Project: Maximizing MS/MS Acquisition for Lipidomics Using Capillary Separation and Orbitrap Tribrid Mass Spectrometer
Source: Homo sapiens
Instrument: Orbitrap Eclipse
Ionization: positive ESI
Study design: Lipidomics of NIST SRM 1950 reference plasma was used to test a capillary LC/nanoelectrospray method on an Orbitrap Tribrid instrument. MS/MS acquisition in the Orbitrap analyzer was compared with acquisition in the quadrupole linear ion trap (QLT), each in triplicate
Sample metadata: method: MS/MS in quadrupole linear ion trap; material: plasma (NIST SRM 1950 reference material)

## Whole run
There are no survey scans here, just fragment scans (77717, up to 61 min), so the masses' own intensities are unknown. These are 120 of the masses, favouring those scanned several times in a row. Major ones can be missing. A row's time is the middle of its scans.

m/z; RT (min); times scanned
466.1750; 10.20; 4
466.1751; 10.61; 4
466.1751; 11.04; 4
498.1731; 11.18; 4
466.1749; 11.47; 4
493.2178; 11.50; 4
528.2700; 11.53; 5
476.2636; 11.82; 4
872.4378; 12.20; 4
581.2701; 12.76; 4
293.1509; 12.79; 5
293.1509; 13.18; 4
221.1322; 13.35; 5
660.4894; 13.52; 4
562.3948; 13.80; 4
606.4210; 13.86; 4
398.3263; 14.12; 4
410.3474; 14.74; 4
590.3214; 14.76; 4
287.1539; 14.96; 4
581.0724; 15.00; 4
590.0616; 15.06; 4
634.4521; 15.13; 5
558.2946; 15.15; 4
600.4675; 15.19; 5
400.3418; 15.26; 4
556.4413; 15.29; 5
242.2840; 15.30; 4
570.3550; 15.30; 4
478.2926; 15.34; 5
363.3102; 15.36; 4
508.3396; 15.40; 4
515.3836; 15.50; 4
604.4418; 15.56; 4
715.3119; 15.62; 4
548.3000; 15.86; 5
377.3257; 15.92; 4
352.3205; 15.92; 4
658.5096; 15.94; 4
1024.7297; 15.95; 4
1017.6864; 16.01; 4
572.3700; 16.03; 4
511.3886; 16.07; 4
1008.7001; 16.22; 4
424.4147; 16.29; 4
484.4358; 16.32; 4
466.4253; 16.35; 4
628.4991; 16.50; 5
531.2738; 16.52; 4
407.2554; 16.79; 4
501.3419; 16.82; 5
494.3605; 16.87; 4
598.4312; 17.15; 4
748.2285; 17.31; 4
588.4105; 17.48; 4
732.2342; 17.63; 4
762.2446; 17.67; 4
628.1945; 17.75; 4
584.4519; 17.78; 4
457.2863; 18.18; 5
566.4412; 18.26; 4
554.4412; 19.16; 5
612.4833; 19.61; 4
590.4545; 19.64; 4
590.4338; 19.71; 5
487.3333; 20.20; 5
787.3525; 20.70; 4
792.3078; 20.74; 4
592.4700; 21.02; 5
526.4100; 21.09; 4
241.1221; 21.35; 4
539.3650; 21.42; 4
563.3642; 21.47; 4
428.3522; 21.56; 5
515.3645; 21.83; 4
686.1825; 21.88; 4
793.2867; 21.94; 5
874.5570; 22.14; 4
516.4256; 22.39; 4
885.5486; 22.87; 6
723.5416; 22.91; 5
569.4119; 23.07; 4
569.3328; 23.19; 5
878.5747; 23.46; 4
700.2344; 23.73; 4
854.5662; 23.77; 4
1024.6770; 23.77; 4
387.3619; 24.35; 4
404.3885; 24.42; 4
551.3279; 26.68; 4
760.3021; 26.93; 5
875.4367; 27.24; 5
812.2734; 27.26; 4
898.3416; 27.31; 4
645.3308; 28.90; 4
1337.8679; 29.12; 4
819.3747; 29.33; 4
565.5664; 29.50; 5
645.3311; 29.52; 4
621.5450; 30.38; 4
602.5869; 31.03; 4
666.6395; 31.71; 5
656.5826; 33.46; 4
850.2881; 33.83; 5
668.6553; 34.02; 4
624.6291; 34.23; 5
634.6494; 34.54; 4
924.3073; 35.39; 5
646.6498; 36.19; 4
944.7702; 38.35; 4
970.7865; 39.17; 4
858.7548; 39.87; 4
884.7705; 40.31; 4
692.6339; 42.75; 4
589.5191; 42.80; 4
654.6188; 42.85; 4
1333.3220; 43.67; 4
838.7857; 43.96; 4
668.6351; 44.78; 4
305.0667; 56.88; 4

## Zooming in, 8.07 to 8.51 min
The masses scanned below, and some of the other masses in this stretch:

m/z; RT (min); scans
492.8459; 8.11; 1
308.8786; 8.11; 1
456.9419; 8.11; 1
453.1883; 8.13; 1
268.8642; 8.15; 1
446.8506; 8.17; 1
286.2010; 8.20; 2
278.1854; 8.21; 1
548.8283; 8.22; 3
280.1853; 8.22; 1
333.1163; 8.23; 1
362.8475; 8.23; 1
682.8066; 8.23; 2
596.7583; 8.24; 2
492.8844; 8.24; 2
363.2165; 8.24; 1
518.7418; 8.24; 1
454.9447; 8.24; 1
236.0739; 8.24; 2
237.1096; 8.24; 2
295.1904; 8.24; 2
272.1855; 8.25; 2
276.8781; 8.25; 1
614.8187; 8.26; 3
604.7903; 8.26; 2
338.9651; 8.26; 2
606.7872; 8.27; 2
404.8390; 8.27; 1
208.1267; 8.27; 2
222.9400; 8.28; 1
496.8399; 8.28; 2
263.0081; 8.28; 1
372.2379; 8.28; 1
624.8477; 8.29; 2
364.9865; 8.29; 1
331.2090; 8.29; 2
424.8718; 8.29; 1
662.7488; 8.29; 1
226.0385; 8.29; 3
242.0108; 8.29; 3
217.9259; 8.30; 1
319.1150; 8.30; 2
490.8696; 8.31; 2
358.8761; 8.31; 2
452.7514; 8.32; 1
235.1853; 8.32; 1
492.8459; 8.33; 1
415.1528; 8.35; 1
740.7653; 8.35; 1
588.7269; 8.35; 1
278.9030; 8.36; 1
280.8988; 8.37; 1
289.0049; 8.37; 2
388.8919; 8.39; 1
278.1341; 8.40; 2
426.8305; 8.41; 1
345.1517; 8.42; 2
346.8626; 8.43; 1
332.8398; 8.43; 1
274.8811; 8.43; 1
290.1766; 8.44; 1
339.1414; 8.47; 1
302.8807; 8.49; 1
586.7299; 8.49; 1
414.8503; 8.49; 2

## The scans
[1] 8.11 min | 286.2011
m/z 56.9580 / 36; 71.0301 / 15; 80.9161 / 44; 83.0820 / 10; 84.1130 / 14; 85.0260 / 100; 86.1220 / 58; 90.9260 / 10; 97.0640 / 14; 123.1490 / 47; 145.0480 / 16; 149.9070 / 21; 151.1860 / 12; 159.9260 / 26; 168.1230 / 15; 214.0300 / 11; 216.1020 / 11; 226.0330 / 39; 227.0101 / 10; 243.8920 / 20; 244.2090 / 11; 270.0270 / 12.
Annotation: Ion formula probably C15H28NO4+. Some main peaks are unassigned, so the spectrum may be mixed.

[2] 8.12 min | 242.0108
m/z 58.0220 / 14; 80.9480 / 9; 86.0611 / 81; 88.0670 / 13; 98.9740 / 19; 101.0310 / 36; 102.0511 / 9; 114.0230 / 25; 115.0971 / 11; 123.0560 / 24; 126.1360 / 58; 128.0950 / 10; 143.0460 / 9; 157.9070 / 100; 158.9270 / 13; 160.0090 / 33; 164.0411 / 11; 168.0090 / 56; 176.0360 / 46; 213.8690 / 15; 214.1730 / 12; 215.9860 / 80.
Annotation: Mass differences fit C2H2O3 to 168.0090. No formula scored well. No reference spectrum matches.

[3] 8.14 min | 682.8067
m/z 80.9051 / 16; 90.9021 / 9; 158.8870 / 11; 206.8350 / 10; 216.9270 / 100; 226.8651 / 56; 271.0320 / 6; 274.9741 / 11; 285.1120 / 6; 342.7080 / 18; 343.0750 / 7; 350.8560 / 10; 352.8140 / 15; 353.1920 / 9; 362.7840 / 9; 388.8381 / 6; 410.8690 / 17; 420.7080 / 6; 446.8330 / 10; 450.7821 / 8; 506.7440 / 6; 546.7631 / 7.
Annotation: Likely inorganic or metal-containing ion.

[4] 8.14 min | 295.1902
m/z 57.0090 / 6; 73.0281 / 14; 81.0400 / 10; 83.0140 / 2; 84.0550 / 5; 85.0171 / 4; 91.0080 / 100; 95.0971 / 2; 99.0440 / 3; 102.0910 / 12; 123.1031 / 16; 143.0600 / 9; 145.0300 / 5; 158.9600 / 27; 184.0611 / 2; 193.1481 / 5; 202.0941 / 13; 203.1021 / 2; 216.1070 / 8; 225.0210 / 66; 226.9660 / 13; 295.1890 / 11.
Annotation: No formula scored well. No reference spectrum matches.

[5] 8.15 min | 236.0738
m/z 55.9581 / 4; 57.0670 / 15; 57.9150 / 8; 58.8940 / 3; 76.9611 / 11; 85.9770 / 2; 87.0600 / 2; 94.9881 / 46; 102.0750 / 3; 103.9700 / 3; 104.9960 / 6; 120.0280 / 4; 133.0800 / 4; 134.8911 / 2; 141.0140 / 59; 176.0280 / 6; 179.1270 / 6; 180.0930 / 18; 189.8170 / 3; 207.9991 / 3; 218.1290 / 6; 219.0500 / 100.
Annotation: Ion formula probably C12H14NO2S+. A better scan would help confirm this.

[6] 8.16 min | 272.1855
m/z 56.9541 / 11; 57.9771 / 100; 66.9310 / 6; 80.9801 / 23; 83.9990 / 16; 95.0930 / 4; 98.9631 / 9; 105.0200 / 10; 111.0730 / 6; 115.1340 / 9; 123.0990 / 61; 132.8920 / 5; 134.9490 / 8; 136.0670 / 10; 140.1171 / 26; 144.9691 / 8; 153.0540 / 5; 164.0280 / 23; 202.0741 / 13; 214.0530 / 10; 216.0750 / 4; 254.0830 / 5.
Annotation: The ion is C14H26NO4+. A better scan would help confirm this. Some main peaks are unassigned, so the spectrum may be mixed.

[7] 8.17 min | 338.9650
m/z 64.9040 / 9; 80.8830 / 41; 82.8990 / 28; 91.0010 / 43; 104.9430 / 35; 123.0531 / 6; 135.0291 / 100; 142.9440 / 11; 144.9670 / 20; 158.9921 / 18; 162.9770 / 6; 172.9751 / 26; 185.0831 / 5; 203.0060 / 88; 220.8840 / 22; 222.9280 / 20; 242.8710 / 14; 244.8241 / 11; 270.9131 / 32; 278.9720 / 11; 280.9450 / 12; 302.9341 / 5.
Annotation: Likely inorganic or metal-containing ion.

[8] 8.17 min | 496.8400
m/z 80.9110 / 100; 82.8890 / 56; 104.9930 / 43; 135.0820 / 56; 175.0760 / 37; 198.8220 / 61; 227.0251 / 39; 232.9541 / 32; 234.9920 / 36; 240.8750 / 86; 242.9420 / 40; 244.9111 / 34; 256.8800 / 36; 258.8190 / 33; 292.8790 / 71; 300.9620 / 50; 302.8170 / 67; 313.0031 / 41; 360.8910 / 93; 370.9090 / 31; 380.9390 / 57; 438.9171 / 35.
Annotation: Likely inorganic or metal-containing ion.

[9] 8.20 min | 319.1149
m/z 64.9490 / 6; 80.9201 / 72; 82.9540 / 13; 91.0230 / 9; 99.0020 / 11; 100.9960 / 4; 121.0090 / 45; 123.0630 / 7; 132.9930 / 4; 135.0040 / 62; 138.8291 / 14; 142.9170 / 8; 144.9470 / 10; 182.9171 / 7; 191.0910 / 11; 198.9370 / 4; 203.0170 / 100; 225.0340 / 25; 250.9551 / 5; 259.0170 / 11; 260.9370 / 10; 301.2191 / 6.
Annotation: Ion formula probably C15H20NaO6+. Some main peaks are unassigned, so the spectrum may be mixed.

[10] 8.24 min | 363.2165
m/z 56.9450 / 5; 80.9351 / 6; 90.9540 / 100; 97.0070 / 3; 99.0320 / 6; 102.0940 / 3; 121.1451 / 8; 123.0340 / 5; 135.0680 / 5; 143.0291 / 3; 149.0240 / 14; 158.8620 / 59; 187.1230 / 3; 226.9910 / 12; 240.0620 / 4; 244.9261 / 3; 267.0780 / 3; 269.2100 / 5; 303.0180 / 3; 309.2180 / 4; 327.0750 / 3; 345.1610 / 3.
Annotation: Ion formula probably C21H31O5+. Some main peaks are unassigned, so the spectrum may be mixed.

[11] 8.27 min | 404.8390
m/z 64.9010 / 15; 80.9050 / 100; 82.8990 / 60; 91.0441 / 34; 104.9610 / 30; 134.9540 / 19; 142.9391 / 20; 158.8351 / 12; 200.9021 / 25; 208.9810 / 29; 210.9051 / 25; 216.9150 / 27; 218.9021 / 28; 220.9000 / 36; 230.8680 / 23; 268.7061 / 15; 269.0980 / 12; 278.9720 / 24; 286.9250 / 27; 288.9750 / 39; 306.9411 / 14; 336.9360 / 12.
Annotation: Likely inorganic or metal-containing ion.

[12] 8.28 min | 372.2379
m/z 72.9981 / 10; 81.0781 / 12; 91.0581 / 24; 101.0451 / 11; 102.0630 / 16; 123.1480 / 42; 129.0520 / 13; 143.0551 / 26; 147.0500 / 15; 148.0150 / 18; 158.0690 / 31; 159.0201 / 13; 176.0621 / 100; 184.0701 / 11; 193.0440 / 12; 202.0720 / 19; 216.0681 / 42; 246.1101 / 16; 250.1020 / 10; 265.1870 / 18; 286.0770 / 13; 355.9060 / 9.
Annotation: Ion formula probably C19H34NO6+.

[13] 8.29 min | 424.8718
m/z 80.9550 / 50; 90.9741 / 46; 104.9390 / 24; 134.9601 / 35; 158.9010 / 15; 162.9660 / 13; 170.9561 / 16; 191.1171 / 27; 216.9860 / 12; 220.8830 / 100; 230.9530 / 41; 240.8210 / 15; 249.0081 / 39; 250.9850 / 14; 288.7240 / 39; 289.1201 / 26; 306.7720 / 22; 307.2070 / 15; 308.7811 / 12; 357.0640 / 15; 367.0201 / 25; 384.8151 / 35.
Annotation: Likely inorganic or metal-containing ion.

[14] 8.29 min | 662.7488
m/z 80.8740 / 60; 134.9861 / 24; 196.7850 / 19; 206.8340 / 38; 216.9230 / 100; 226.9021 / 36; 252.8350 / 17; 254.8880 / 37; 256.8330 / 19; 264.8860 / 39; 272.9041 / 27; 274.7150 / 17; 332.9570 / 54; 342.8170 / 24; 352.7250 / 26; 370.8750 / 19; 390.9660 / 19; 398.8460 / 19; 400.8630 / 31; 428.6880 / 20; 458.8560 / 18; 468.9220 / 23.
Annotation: Likely inorganic or metal-containing ion.

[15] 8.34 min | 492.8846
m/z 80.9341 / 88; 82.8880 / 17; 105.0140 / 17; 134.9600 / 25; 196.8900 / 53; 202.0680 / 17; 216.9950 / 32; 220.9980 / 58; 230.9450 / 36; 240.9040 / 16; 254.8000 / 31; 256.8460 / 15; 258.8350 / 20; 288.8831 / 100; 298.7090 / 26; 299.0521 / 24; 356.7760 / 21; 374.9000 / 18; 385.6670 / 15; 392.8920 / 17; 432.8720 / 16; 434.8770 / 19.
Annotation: Likely inorganic or metal-containing ion.

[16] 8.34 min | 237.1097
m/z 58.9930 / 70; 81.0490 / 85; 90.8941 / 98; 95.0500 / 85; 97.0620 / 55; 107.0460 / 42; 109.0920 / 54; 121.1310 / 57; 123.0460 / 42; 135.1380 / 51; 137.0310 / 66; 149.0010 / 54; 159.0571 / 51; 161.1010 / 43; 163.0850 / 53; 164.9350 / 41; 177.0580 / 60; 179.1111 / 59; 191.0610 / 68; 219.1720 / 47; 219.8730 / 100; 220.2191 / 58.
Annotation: Ion formula probably C11H18NaO4+. This spectrum alone may not be enough to confirm it. Some main peaks are unassigned, so the spectrum may be mixed.

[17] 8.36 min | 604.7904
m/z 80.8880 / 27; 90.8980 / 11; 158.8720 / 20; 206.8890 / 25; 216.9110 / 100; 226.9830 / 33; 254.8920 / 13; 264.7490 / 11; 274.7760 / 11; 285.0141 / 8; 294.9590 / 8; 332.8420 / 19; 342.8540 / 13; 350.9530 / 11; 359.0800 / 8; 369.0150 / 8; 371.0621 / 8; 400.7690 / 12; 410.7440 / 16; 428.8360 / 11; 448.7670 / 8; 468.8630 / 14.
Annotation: Likely inorganic or metal-containing ion.

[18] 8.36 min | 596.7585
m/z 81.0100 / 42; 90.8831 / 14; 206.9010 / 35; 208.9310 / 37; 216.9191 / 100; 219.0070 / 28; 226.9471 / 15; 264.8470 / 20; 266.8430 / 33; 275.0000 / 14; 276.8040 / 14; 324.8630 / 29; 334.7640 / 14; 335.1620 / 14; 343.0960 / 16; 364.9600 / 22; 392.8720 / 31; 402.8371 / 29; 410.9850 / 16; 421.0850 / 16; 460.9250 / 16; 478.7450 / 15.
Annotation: Likely inorganic or metal-containing ion.

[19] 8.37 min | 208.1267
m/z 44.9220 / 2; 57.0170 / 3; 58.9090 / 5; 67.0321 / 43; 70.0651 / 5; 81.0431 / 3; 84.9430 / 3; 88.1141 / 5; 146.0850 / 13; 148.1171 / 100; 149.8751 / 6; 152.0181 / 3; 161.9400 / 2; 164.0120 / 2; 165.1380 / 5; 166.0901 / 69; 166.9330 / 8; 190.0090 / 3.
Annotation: No formula scored well. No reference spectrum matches.

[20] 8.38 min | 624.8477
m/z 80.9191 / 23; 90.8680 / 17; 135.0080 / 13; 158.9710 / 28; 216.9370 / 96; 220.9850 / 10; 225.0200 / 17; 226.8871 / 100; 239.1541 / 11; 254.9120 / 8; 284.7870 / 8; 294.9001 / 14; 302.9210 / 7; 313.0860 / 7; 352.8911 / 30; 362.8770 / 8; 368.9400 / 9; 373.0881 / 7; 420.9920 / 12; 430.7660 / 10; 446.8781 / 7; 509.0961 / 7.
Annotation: Likely inorganic or metal-containing ion.

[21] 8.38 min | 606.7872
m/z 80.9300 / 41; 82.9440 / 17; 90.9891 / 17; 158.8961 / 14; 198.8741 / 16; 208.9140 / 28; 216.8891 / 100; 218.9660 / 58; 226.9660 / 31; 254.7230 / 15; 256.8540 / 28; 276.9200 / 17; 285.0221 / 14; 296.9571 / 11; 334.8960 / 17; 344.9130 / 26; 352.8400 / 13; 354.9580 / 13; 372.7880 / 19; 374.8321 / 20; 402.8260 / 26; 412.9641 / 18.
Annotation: Likely inorganic or metal-containing ion.

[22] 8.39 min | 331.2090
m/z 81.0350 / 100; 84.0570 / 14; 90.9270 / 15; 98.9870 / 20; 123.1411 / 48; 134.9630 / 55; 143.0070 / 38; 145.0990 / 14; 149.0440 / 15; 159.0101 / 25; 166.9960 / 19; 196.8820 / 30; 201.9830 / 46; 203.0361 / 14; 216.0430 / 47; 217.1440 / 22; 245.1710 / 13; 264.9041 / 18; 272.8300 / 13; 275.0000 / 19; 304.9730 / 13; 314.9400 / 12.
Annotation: No formula scored well. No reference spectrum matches.

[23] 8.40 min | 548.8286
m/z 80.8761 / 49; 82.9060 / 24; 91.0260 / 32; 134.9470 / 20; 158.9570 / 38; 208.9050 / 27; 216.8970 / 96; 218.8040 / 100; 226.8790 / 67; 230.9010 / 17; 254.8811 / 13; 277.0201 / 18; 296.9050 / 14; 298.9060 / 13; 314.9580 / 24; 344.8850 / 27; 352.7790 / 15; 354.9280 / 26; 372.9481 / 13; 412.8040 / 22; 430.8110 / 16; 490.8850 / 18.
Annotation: Likely inorganic or metal-containing ion.

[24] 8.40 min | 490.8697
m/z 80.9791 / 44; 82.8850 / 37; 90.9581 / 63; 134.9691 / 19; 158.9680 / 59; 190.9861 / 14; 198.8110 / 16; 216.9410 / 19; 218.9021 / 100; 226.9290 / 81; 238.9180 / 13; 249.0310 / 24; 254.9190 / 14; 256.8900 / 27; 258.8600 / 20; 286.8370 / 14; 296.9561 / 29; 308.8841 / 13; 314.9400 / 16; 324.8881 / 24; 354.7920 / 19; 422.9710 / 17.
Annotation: Likely inorganic or metal-containing ion. A better scan would help confirm this.

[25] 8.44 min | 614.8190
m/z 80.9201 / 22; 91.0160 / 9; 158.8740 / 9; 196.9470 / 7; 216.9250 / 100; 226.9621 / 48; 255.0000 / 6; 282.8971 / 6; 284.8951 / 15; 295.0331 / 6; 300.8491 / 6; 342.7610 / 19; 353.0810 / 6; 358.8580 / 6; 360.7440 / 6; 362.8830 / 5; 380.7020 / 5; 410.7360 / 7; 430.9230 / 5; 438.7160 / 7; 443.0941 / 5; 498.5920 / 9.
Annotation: Likely inorganic or metal-containing ion.

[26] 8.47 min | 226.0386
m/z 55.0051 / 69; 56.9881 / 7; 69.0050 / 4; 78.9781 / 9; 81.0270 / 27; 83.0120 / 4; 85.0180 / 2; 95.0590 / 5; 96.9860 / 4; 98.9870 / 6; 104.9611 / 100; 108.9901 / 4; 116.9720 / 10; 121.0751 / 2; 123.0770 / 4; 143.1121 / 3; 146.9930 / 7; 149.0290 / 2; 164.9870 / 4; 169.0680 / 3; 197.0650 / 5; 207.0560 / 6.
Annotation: Formula candidates: C9H9ClN3O2+, score 0.09. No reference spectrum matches.

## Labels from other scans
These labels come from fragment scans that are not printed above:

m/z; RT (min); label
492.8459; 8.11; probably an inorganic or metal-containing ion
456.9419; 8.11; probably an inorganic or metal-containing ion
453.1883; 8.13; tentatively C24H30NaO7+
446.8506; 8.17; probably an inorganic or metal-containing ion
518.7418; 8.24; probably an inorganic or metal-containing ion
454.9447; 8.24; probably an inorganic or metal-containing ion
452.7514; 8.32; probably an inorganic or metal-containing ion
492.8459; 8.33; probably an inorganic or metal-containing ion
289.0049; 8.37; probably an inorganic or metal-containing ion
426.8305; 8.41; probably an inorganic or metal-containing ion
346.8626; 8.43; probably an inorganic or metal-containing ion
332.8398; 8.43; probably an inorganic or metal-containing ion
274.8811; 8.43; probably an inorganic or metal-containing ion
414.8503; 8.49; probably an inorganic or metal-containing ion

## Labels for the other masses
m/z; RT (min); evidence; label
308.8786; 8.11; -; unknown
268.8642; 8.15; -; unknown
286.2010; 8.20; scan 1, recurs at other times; tentatively C15H28NO4+ (the spectrum may be mixed) (perhaps background, or a peak's tail)
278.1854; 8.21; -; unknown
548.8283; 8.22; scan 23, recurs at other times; probably an inorganic or metal-containing ion (perhaps background, or a peak's tail)
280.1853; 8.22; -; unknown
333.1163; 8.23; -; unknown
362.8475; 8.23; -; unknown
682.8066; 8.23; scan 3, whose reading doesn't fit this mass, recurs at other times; unknown (perhaps background, or a peak's tail)
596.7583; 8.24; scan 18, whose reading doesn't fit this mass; unknown
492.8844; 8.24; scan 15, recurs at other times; probably an inorganic or metal-containing ion (perhaps background, or a peak's tail)
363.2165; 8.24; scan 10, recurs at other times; tentatively C21H31O5+ (the spectrum may be mixed) (perhaps background, or a peak's tail)
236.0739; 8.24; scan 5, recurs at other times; tentatively C12H14NO2S+ (perhaps background, or a peak's tail)
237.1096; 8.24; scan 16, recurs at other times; tentatively C11H18NaO4+ (the spectrum may be mixed) (perhaps background, or a peak's tail)
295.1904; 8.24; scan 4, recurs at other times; unknown (perhaps background, or a peak's tail)
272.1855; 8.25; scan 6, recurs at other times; probably C14H26NO4+ (the spectrum may be mixed) (perhaps background, or a peak's tail)
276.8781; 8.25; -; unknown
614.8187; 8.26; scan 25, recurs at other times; probably an inorganic or metal-containing ion (perhaps background, or a peak's tail)
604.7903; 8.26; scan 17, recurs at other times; probably an inorganic or metal-containing ion (perhaps background, or a peak's tail)
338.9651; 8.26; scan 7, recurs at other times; probably an inorganic or metal-containing ion (perhaps background, or a peak's tail)
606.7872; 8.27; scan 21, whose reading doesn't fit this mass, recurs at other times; unknown (perhaps background, or a peak's tail)
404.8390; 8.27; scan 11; probably an inorganic or metal-containing ion
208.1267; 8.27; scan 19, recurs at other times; unknown (perhaps background, or a peak's tail)
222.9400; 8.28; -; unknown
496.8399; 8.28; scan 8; probably an inorganic or metal-containing ion
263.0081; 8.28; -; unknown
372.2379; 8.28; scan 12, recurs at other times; tentatively C19H34NO6+ (perhaps background, or a peak's tail)
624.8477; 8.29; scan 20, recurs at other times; probably an inorganic or metal-containing ion (perhaps background, or a peak's tail)
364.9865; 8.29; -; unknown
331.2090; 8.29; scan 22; unknown
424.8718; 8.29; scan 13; probably an inorganic or metal-containing ion
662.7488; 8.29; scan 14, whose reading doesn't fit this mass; unknown
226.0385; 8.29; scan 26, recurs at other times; unknown (perhaps background, or a peak's tail)
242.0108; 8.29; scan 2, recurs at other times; unknown (perhaps background, or a peak's tail)
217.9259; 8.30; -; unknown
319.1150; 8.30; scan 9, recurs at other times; tentatively C15H20NaO6+ (the spectrum may be mixed) (perhaps background, or a peak's tail)
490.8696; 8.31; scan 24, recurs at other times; probably an inorganic or metal-containing ion (perhaps background, or a peak's tail)
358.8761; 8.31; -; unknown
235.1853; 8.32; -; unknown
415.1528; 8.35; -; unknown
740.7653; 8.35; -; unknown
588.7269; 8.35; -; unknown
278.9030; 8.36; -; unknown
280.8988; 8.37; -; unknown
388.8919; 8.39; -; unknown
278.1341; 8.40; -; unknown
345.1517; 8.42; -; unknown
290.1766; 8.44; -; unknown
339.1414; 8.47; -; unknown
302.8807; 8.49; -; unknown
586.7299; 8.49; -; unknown